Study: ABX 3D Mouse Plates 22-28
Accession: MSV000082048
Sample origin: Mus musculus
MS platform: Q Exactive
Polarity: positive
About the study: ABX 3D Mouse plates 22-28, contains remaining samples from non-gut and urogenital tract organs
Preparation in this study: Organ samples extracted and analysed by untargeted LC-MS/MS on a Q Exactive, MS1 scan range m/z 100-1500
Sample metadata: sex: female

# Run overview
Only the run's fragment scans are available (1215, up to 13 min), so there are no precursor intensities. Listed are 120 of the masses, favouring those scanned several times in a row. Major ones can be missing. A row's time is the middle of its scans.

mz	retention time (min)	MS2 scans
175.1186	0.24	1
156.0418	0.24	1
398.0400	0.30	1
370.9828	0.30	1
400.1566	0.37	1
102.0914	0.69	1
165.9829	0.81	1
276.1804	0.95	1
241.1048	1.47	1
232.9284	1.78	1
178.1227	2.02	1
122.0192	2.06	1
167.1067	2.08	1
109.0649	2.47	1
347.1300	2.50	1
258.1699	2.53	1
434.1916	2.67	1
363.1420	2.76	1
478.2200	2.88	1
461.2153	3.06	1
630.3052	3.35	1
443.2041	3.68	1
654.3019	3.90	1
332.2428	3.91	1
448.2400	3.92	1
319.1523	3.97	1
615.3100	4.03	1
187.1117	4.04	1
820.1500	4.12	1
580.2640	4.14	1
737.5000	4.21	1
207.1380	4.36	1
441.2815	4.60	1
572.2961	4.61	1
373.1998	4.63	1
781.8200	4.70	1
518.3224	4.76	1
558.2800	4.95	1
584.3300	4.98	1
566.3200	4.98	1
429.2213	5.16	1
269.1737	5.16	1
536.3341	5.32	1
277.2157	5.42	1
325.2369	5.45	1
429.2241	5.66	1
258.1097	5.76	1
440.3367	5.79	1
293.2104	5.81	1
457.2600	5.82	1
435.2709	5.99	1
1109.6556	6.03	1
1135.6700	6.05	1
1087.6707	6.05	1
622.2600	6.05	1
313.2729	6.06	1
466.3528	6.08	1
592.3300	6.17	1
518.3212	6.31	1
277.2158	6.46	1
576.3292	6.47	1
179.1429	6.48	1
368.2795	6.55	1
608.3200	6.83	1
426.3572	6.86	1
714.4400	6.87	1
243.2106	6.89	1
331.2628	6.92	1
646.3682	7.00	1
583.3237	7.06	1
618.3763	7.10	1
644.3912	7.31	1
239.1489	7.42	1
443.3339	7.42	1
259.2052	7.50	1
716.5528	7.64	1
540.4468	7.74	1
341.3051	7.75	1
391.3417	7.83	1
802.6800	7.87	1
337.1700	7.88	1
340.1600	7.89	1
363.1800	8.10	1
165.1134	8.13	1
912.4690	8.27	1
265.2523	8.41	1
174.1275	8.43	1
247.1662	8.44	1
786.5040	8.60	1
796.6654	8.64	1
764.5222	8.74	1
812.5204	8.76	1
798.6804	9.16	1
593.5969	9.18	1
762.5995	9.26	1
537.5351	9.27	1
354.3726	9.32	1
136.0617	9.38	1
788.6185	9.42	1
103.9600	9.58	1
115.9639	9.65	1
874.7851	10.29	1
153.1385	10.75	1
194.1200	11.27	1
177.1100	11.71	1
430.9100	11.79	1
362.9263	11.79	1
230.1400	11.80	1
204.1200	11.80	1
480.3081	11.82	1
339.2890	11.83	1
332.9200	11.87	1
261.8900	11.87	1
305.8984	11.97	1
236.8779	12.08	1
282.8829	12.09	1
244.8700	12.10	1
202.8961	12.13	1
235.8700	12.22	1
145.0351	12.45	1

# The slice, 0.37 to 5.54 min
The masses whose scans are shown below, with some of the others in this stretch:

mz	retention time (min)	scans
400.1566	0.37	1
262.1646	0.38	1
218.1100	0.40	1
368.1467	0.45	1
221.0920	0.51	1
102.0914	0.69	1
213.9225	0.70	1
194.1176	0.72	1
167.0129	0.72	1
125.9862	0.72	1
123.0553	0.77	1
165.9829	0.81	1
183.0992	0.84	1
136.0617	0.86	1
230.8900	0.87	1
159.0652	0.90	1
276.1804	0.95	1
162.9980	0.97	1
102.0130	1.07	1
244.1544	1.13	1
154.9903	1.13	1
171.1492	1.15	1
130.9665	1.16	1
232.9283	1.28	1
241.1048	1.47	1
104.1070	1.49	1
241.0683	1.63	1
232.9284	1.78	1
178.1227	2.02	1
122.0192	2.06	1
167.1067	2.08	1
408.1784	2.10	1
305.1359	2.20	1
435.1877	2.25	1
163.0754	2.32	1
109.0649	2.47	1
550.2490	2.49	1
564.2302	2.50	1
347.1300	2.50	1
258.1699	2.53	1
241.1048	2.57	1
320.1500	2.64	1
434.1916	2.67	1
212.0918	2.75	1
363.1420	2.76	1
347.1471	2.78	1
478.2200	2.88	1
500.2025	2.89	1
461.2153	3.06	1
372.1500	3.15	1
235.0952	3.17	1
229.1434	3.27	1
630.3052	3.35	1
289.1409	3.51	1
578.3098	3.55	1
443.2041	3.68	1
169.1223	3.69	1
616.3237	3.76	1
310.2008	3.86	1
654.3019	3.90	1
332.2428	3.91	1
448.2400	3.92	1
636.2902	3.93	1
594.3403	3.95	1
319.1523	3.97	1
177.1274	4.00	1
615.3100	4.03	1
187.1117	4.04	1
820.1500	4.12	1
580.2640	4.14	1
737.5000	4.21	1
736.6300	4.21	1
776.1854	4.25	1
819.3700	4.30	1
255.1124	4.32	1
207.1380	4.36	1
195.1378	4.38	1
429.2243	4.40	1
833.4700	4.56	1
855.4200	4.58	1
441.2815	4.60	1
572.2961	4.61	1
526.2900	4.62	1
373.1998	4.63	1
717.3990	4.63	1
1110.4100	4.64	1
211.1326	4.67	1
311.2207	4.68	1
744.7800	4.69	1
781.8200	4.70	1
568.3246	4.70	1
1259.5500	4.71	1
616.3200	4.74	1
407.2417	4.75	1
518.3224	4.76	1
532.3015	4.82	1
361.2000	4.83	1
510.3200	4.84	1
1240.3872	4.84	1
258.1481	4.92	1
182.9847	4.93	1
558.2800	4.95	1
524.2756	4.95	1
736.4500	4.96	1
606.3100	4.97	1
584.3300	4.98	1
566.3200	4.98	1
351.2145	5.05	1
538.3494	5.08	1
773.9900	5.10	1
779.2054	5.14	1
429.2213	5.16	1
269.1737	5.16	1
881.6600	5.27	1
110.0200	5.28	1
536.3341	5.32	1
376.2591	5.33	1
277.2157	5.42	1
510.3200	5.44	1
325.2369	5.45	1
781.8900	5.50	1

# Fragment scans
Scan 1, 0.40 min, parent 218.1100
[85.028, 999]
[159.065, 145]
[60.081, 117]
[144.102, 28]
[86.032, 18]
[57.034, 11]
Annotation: Small ions: 60.081 C3H10N+. No formula scored well. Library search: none.

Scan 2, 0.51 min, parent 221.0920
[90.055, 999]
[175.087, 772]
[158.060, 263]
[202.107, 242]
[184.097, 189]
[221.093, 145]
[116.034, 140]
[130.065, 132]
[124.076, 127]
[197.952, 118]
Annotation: Ion formula probably C11H13N2O3+.
Possible structures for C11H12N2O3 [M+H]+ (probability):
Oxindolylalanine, NC(CC1C(=O)Nc2ccccc21)C(=O)O 0.15
something else 0.85
Peak assignments:
90.055 C3H8NO2+
116.034 C4H6NO3+
124.076 C7H10NO+
130.065 C9H8N+
158.060 C10H8NO+
175.087 C10H11N2O+
221.093 C11H13N2O3+ precursor

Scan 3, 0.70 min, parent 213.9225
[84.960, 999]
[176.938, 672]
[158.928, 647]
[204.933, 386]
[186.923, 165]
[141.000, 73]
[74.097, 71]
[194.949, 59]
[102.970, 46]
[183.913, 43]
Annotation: Reads as inorganic or metal-containing ion.

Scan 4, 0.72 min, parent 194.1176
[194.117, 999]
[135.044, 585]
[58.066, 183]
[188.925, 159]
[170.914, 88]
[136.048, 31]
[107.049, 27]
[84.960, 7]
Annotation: Tentatively (4-carboxyphenyl)methyl-trimethylazanium, C[N+](C)(C)Cc1ccc(C(=O)O)cc1 or a related isomer (C11H16NO2, [M]+). Class: Benzene and substituted derivatives.
Possible structures for C11H16NO2 [M]+ (probability):
(4-carboxyphenyl)methyl-trimethylazanium, C[N+](C)(C)Cc1ccc(C(=O)O)cc1 0.39
(3-carboxyphenyl)methyl-trimethylazanium, C[N+](C)(C)Cc1cccc(C(=O)O)c1 0.03
something else 0.58
Peak assignments:
58.066 C3H8N+
107.049 C7H7O+
135.044 C8H7O2+
194.117 C11H16NO2+ precursor

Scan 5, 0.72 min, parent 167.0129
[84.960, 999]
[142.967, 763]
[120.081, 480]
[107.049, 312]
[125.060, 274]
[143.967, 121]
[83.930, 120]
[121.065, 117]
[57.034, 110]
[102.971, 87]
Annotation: Likely calcium adduct ion: CaC5H7N2O2+. This scan alone may not settle the call.

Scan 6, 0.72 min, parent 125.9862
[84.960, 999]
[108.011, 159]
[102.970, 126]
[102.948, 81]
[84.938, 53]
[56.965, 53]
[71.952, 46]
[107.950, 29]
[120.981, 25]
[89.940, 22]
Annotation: Reads as inorganic or metal-containing ion.

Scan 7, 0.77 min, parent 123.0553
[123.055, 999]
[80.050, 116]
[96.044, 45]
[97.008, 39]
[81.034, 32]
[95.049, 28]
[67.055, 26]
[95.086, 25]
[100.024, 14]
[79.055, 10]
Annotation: Likely Nicotinamide, NC(=O)c1cccnc1 (C6H6N2O, [M+H]+). Class: Pyridines and derivatives.
Possible structures for C6H6N2O [M+H]+ (probability):
Nicotinamide, NC(=O)c1cccnc1 0.90
something else 0.10
Peak assignments:
67.055 C5H7+
80.050 C5H6N+
81.034 C5H5O+
96.044 C5H6NO+
123.055 C6H7N2O+ precursor

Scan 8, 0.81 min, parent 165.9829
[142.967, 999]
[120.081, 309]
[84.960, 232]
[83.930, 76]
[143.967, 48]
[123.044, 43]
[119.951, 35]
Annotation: Reads as inorganic or metal-containing ion.

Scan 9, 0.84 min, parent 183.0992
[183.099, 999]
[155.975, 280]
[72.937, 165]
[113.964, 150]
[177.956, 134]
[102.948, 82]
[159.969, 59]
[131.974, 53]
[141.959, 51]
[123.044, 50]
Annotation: Reads as inorganic or metal-containing ion.

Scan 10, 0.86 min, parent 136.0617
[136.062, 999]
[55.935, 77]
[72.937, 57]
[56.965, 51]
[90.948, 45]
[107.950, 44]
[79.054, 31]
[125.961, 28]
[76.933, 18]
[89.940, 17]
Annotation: Reads as inorganic or metal-containing ion.

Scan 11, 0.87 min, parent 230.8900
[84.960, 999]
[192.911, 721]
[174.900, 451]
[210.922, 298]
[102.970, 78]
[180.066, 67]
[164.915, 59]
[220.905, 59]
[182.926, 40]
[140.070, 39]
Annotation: Reads as inorganic or metal-containing ion.

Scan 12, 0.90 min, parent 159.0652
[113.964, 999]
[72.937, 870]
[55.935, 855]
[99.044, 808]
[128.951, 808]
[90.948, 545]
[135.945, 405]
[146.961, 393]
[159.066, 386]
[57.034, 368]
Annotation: Ion formula probably C7H11O4+. Much of the strong signal is not assigned to this ion.

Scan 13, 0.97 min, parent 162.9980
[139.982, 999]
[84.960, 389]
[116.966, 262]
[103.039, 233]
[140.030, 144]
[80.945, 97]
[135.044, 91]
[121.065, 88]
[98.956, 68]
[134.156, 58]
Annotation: Reads as inorganic or metal-containing ion.

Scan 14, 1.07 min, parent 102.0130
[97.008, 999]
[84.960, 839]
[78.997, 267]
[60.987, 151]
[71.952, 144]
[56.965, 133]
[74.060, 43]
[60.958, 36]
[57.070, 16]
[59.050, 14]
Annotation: Reads as inorganic or metal-containing ion.

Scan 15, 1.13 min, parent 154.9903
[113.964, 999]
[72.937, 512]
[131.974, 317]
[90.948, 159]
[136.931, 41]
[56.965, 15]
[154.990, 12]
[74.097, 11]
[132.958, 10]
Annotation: Reads as inorganic or metal-containing ion.

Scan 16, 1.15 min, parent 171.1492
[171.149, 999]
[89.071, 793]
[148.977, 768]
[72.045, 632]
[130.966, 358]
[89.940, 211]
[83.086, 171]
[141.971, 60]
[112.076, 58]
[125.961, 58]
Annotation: Tentatively 3-Cyclohexyl-1,1-dimethylurea, CN(C)C(=O)NC1CCCCC1 (C9H18N2O, [M+H]+).
Possible structures for C9H18N2O [M+H]+ (probability):
3-Cyclohexyl-1,1-dimethylurea, CN(C)C(=O)NC1CCCCC1 0.59
something else 0.41
Peak assignments:
72.045 C3H6NO+
83.086 C6H11+
89.071 C3H9N2O+
112.076 C6H10NO+
171.149 C9H19N2O+ precursor

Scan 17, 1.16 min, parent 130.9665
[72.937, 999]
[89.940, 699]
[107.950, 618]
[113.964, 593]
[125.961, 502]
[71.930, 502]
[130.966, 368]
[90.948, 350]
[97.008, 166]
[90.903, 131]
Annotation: Reads as inorganic or metal-containing ion.

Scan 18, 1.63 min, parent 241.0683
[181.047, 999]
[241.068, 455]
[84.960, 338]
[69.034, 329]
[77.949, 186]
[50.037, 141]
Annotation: Likely formula C9H14O6 ([M+Na]+, ion C9H14NaO6+).
Possible structures for C9H14O6 [M+Na]+ (probability):
triacetin, CC(=O)OCC(COC(C)=O)OC(C)=O 0.10
COC1OCC(OC(C)=O)C1OC(C)=O (in silico) 0.05
[(3S,4S,5R)-4-acetyloxy-5-hydroxyoxan-3-yl] acetate, CC(=O)OC1COCC(O)C1OC(C)=O 0.04
CC(=O)OC1CC(OC(C)=O)C(CO)O1 0.04
[4-acetyloxy-5-(hydroxymethyl)oxolan-3-yl] acetate, CC(=O)OC1COC(CO)C1OC(C)=O 0.03
something else 0.74
Peak assignments:
69.034 C4H5O+
181.047 C7H10NaO4+
241.068 C9H14NaO6+ precursor

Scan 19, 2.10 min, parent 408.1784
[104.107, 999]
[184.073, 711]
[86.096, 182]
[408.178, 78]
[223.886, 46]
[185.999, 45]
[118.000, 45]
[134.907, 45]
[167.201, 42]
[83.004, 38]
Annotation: Ion C17H23FN7O4+; neutral C17H22FN7O4, RDBE 10; structure open.
Peak assignments:
86.096 C5H12N+
104.107 C5H14NO+
408.178 C17H23FN7O4+ precursor

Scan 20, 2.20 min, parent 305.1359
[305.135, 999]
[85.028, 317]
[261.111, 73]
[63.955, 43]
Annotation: Composition C15H22NaO5+; not identified further.
Peak assignments:
85.028 C4H5O2+
261.111 C13H18NaO4+
305.135 C15H22NaO5+ precursor

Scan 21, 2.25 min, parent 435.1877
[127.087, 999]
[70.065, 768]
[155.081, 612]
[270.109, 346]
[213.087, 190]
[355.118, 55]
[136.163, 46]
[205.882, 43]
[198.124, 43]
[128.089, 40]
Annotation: Likely formula C20H26N4O7 ([M+H]+, ion C20H27N4O7+). Class: Polypeptides.
Possible structures for C20H26N4O7 [M+H]+ (probability):
NCC(=O)N1CCCC1C(=O)NC(CC(=O)O)C(=O)NC(Cc1ccccc1)C(=O)O (in silico) 0.23
something else 0.77
Peak assignments:
70.065 C4H8N+
127.087 C6H11N2O+
155.081 C7H11N2O2+
198.124 C9H16N3O2+
213.087 C9H13N2O4+
270.109 C11H16N3O5+

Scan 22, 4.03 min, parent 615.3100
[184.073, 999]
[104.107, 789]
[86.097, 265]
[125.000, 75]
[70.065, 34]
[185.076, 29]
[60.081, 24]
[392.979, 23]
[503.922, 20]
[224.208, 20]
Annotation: Small ions: 104.107 C5H14NO+, 86.097 C5H12N+. Commonly read as 104.107 (choline), though other structures fit. No formula scored well. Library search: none.

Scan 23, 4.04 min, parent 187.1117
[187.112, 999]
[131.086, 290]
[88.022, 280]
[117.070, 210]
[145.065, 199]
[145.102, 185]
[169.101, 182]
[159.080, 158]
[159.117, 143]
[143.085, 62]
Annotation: Composition C13H15O+; not identified further.
Peak assignments:
117.070 C9H9+
131.086 C10H11+
143.085 C11H11+
145.065 C10H9O+
145.102 C11H13+
159.080 C11H11O+
159.117 C12H15+
169.101 C13H13+
187.112 C13H15O+ precursor

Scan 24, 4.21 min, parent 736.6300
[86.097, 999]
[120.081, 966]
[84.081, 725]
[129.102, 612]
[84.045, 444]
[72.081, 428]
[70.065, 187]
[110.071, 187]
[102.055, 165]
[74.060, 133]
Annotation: Small ions: 129.102 C6H13N2O+, 120.081 C8H10N+, 110.071 C5H8N3+, 102.055 C4H8NO2+, 86.097 C5H12N+, 84.081 C5H10N+, 84.045 C4H6NO+, 74.060 C3H8NO+, 72.081 C4H10N+, 70.065 C4H8N+. Commonly read as 120.081 (phenylalanine immonium), 110.071 (histidine immonium), 84.081 (lysine or pipecolate immonium), though other structures fit. No formula scored well. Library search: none.

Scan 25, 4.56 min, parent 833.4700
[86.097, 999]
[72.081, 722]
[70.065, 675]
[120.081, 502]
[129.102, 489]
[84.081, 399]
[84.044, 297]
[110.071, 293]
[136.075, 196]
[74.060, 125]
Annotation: Small ions: 129.102 C6H13N2O+, 120.081 C8H10N+, 110.071 C5H8N3+, 86.097 C5H12N+, 84.081 C5H10N+, 84.044 C4H6NO+, 74.060 C3H8NO+, 72.081 C4H10N+, 70.065 C4H8N+. Commonly read as 120.081 (phenylalanine immonium), 110.071 (histidine immonium), 84.081 (lysine or pipecolate immonium), though other structures fit. No formula scored well. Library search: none.

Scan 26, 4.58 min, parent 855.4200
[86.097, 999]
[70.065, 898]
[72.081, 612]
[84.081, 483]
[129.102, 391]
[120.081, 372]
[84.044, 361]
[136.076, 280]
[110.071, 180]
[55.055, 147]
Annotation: Small ions: 136.076 C8H10NO+, 129.102 C6H13N2O+, 120.081 C8H10N+, 110.071 C5H8N3+, 86.097 C5H12N+, 84.081 C5H10N+, 84.044 C4H6NO+, 72.081 C4H10N+, 70.065 C4H8N+, 55.055 C4H7+. Commonly read as 136.076 (tyrosine immonium), 120.081 (phenylalanine immonium), 110.071 (histidine immonium), though other structures fit. No formula scored well. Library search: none.

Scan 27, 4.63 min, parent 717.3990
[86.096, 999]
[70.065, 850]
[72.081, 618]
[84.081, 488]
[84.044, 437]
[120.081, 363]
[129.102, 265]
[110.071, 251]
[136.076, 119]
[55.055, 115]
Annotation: Small ions: 136.076 C8H10NO+, 129.102 C6H13N2O+, 120.081 C8H10N+, 110.071 C5H8N3+, 86.096 C5H12N+, 84.081 C5H10N+, 84.044 C4H6NO+, 72.081 C4H10N+, 70.065 C4H8N+, 55.055 C4H7+. Commonly read as 120.081 (phenylalanine immonium), 110.071 (histidine immonium), 84.081 (lysine or pipecolate immonium), though other structures fit. No formula scored well. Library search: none.

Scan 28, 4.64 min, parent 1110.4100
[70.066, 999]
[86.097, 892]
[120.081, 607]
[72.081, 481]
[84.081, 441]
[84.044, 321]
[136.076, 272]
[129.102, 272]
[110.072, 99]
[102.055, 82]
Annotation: Small ions: 136.076 C8H10NO+, 129.102 C6H13N2O+, 120.081 C8H10N+, 102.055 C4H8NO2+, 86.097 C5H12N+, 84.081 C5H10N+, 84.044 C4H6NO+, 72.081 C4H10N+, 70.066 C4H8N+. Commonly read as 136.076 (tyrosine immonium), 120.081 (phenylalanine immonium), 86.097 (leucine or isoleucine immonium), though other structures fit. No formula scored well. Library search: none.

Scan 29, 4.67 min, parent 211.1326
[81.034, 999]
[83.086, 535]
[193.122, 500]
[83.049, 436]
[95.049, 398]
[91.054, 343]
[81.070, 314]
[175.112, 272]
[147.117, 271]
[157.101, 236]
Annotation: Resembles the [M+H-H2O]+ spectrum of Dodecanedioic acid (O=C(O)CCCCCCCCCCC(=O)O, m/z 213.1485); the precursor differs by -H2. That gives C12H19O3+. Treat the relationship as a lead only.
Peak assignments:
81.034 C5H5O+
81.070 C6H9+
83.049 C5H7O+
83.086 C6H11+
91.054 C7H7+
95.049 C6H7O+
147.117 C11H15+
157.101 C12H13+

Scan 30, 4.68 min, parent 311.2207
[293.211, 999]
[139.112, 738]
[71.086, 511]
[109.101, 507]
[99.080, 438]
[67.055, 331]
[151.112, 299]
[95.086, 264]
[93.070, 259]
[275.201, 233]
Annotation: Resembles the [M+H]+ spectrum of FA 18:3;O (m/z 295.2268); the precursor differs by +O. Formula C18H30O4, [M+H]+. The link is tentative.
Peak assignments:
67.055 C5H7+
71.086 C5H11+
93.070 C7H9+
95.086 C7H11+
99.080 C6H11O+
109.101 C8H13+
139.112 C9H15O+
151.112 C10H15O+
293.211 C18H29O3+

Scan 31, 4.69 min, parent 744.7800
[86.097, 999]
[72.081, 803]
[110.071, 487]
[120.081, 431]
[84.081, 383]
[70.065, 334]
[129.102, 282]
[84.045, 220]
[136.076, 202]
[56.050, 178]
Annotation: Small ions: 136.076 C8H10NO+, 129.102 C6H13N2O+, 120.081 C8H10N+, 110.071 C5H8N3+, 86.097 C5H12N+, 84.081 C5H10N+, 84.045 C4H6NO+, 72.081 C4H10N+, 70.065 C4H8N+, 56.050 C3H6N+. Commonly read as 136.076 (tyrosine immonium), 120.081 (phenylalanine immonium), 110.071 (histidine immonium), though other structures fit. No formula scored well. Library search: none.

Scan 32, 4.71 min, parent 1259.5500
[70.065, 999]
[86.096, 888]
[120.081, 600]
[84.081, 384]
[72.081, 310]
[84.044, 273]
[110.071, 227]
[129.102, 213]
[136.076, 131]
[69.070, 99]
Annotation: Small ions: 136.076 C8H10NO+, 129.102 C6H13N2O+, 120.081 C8H10N+, 110.071 C5H8N3+, 86.096 C5H12N+, 84.081 C5H10N+, 84.044 C4H6NO+, 72.081 C4H10N+, 70.065 C4H8N+, 69.070 C5H9+. Commonly read as 120.081 (phenylalanine immonium), 110.071 (histidine immonium), 86.096 (leucine or isoleucine immonium), though other structures fit. No formula scored well. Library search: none.

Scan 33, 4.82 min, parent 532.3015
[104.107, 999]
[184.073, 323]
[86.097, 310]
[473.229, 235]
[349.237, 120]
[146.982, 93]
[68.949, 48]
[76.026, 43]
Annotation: Likely formula C24H48NO8P ([M+Na]+, ion C24H48NNaO8P+). Class: Glycerophospholipids.
Peak assignments:
86.097 C5H12N+
104.107 C5H14NO+
146.982 C2H5NaO4P+
473.229 C21H39NaO8P+

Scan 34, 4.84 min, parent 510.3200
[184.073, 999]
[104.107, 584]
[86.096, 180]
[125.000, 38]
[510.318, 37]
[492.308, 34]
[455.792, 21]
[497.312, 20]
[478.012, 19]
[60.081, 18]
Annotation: Comes out with scan 33, and together they fit one molecule, C24H48NO8P, as [M+Na]+ there and [M+H]+ here. A weak lead: LPC 16:1;O, C24H48NO8P, [M+H]+.
Peak assignments:
86.096 C5H12N+
104.107 C5H14NO+
184.073 C5H15NO4P+
510.318 C24H49NO8P+ precursor

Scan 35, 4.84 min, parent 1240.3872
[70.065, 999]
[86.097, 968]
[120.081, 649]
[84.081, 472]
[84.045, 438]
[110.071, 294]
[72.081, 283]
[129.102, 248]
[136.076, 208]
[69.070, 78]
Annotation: Small ions: 136.076 C8H10NO+, 129.102 C6H13N2O+, 120.081 C8H10N+, 110.071 C5H8N3+, 86.097 C5H12N+, 84.081 C5H10N+, 84.045 C4H6NO+, 72.081 C4H10N+, 70.065 C4H8N+, 69.070 C5H9+. Commonly read as 136.076 (tyrosine immonium), 120.081 (phenylalanine immonium), 110.071 (histidine immonium), though other structures fit. No formula scored well. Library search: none.

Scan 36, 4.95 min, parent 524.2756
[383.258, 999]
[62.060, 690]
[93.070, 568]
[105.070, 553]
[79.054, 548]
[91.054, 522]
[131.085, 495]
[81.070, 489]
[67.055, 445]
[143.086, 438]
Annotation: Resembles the [M+H]+ spectrum of LPE 22:6 (m/z 526.2928); the precursor differs by -H2. Likely C27H42NO7P, observed as [M+H]+. The formula is firmer than the structure.
Peak assignments:
91.054 C7H7+
93.070 C7H9+
105.070 C8H9+
131.085 C10H11+
143.086 C11H11+
383.258 C25H35O3+

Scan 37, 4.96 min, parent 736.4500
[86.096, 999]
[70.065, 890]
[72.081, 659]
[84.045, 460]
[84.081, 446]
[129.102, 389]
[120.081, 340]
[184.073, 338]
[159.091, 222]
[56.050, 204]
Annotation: Small ions: 159.091 C10H11N2+, 120.081 C8H10N+, 86.096 C5H12N+, 84.081 C5H10N+, 84.045 C4H6NO+, 72.081 C4H10N+, 70.065 C4H8N+, 56.050 C3H6N+. Commonly read as 159.091 (tryptophan immonium), 120.081 (phenylalanine immonium), 84.081 (lysine or pipecolate immonium), though other structures fit. No formula scored well. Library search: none.

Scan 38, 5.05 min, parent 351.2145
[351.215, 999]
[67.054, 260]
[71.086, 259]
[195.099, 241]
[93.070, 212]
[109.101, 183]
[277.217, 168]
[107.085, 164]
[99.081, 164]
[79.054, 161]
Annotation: Likely formula C18H32O5 ([M+Na]+, ion C18H32NaO5+). Class: Fatty Acyls.
Peak assignments:
67.054 C5H7+
71.086 C5H11+
79.054 C6H7+
93.070 C7H9+
99.081 C6H11O+
107.085 C8H11+
109.101 C8H13+
195.099 C9H16NaO3+
277.217 C18H29O2+
351.215 C18H32NaO5+ precursor

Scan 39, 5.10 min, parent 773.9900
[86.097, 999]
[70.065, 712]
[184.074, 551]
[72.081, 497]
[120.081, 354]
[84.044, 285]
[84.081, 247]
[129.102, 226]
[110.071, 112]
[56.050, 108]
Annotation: Small ions: 129.102 C6H13N2O+, 120.081 C8H10N+, 110.071 C5H8N3+, 86.097 C5H12N+, 84.081 C5H10N+, 84.044 C4H6NO+, 72.081 C4H10N+, 70.065 C4H8N+, 56.050 C3H6N+. Commonly read as 120.081 (phenylalanine immonium), 84.081 (lysine or pipecolate immonium), 84.044 (glutamate or glutamine fragment), though other structures fit. No formula scored well. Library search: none.

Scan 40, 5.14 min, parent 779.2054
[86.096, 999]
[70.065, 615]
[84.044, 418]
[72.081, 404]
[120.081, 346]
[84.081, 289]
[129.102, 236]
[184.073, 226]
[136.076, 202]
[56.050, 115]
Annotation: Small ions: 136.076 C8H10NO+, 129.102 C6H13N2O+, 120.081 C8H10N+, 86.096 C5H12N+, 84.081 C5H10N+, 84.044 C4H6NO+, 72.081 C4H10N+, 70.065 C4H8N+, 56.050 C3H6N+. Commonly read as 136.076 (tyrosine immonium), 120.081 (phenylalanine immonium), 84.081 (lysine or pipecolate immonium), though other structures fit. No formula scored well. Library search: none.

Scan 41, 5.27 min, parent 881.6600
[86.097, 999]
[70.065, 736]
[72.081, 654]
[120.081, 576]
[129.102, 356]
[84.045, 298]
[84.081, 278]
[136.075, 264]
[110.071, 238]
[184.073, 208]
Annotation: Small ions: 129.102 C6H13N2O+, 120.081 C8H10N+, 110.071 C5H8N3+, 86.097 C5H12N+, 84.081 C5H10N+, 84.045 C4H6NO+, 72.081 C4H10N+, 70.065 C4H8N+. Commonly read as 120.081 (phenylalanine immonium), 110.071 (histidine immonium), 84.081 (lysine or pipecolate immonium), though other structures fit. No formula scored well. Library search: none.

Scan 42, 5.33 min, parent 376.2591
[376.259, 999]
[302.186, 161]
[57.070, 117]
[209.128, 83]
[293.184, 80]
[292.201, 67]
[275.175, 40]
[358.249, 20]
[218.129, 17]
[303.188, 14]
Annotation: Composition C21H34N3O3+; not identified further. Class: Benzene and substituted derivatives.
Peak assignments:
57.070 C4H9+
209.128 C11H17N2O2+
218.129 C12H16N3O+
275.175 C16H23N2O2+
292.201 C16H26N3O2+
302.186 C17H24N3O2+
358.249 C21H32N3O2+
376.259 C21H34N3O3+ precursor

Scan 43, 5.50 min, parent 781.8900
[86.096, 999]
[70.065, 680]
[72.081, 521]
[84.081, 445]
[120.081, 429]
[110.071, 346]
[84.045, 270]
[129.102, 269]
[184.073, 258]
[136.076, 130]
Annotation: Small ions: 136.076 C8H10NO+, 129.102 C6H13N2O+, 120.081 C8H10N+, 110.071 C5H8N3+, 86.096 C5H12N+, 84.081 C5H10N+, 84.045 C4H6NO+, 72.081 C4H10N+, 70.065 C4H8N+. Commonly read as 120.081 (phenylalanine immonium), 110.071 (histidine immonium), 84.081 (lysine or pipecolate immonium), though other structures fit. No formula scored well. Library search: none.

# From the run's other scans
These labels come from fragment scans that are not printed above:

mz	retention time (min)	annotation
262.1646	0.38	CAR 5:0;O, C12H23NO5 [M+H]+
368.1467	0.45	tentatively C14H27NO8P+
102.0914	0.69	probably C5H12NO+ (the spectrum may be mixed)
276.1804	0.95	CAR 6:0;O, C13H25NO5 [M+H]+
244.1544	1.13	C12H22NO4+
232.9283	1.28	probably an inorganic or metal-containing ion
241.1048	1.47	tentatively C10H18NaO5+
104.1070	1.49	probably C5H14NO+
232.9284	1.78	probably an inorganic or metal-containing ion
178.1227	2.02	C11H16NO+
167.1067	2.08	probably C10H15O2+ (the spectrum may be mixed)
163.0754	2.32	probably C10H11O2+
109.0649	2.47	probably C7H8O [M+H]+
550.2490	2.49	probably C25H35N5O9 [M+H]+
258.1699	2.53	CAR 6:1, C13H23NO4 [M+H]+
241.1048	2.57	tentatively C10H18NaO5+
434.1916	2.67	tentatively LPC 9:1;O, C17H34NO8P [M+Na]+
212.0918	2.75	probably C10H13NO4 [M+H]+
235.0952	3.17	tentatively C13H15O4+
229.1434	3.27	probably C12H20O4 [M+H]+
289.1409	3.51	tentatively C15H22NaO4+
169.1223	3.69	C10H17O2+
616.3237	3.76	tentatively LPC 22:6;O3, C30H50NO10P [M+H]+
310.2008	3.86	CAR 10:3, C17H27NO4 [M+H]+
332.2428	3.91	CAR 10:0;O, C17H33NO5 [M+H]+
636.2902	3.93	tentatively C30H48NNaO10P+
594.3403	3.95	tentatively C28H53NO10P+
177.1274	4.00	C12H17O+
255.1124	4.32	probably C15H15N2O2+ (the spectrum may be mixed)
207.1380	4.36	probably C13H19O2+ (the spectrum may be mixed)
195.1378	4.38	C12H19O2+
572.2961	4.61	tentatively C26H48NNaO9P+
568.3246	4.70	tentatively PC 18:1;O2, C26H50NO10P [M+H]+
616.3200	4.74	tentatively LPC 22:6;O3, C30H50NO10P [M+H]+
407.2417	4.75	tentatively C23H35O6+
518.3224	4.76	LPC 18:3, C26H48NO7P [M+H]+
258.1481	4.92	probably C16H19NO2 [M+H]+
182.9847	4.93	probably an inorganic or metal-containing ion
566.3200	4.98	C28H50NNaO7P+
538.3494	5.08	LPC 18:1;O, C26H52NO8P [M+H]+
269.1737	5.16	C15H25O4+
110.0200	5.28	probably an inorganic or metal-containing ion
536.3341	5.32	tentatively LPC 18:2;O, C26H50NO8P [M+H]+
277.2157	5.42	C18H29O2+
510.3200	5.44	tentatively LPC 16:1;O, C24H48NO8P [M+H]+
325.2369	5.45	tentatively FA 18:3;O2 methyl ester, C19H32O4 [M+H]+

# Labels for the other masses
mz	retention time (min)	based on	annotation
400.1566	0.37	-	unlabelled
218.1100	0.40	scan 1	unlabelled
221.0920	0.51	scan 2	tentatively C11H13N2O3+
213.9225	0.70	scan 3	probably an inorganic or metal-containing ion
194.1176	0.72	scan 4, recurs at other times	tentatively (4-carboxyphenyl)methyl-trimethylazanium or an isomer, C11H16NO2 [M]+, usually a lab contaminant (perhaps background, or a peak's tail)
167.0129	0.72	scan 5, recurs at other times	probably a calcium adduct ion (perhaps background, or a peak's tail)
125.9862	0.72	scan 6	probably an inorganic or metal-containing ion
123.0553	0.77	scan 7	likely Nicotinamide, C6H6N2O [M+H]+
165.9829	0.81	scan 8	probably an inorganic or metal-containing ion
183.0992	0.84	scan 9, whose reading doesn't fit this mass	unlabelled
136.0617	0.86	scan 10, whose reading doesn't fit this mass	unlabelled
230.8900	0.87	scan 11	probably an inorganic or metal-containing ion
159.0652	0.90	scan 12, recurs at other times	tentatively C7H11O4+ (the spectrum may be mixed) (perhaps background, or a peak's tail)
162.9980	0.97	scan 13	probably an inorganic or metal-containing ion
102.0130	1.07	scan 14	probably an inorganic or metal-containing ion
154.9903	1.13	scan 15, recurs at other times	probably an inorganic or metal-containing ion (perhaps background, or a peak's tail)
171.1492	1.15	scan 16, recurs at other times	tentatively 3-Cyclohexyl-1,1-dimethylurea, C9H18N2O [M+H]+ (perhaps background, or a peak's tail)
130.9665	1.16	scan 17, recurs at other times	probably an inorganic or metal-containing ion (perhaps background, or a peak's tail)
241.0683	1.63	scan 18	probably C9H14O6 [M+Na]+
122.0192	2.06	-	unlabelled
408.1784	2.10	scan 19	C17H23FN7O4+
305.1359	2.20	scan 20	C15H22NaO5+
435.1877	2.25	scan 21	probably C20H26N4O7 [M+H]+
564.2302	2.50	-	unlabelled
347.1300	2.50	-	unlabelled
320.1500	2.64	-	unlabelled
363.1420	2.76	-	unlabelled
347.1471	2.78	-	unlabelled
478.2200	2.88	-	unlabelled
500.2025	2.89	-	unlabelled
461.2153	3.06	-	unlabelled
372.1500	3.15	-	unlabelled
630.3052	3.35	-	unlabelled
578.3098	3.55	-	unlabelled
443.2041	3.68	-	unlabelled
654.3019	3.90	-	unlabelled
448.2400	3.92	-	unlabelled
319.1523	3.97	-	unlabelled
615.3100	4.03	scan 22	unlabelled
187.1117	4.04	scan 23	C13H15O+
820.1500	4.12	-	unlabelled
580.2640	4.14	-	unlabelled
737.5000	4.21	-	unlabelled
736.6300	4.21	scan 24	unlabelled
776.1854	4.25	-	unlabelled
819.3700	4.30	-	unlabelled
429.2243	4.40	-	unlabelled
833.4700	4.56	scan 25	unlabelled
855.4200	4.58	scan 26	unlabelled
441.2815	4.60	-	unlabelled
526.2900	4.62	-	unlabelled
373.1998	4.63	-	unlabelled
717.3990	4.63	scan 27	unlabelled
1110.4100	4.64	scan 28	unlabelled
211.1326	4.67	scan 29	C12H19O3+
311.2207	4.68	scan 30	probably C18H30O4 [M+H]+
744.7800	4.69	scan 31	unlabelled
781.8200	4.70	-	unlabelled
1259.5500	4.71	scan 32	unlabelled
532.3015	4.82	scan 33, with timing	probably [M+Na]+ of the molecule that gives 510.3200 (tentatively LPC 16:1;O)
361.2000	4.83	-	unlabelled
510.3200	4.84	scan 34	tentatively LPC 16:1;O, C24H48NO8P [M+H]+
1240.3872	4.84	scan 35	unlabelled
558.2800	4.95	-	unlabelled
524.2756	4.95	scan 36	probably C27H42NO7P [M+H]+
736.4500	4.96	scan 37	unlabelled
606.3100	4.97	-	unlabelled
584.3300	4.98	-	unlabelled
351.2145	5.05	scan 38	probably C18H32O5 [M+Na]+
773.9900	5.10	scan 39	unlabelled
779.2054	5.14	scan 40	unlabelled
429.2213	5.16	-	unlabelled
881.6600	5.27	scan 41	unlabelled
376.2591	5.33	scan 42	C21H34N3O3+
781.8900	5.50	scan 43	unlabelled

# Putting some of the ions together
- At 4.84 min, 2 masses probably come from one molecule, tentatively LPC 16:1;O (C24H48NO8P): 510.3200 [M+H]+ and 532.3015 [M+Na]+.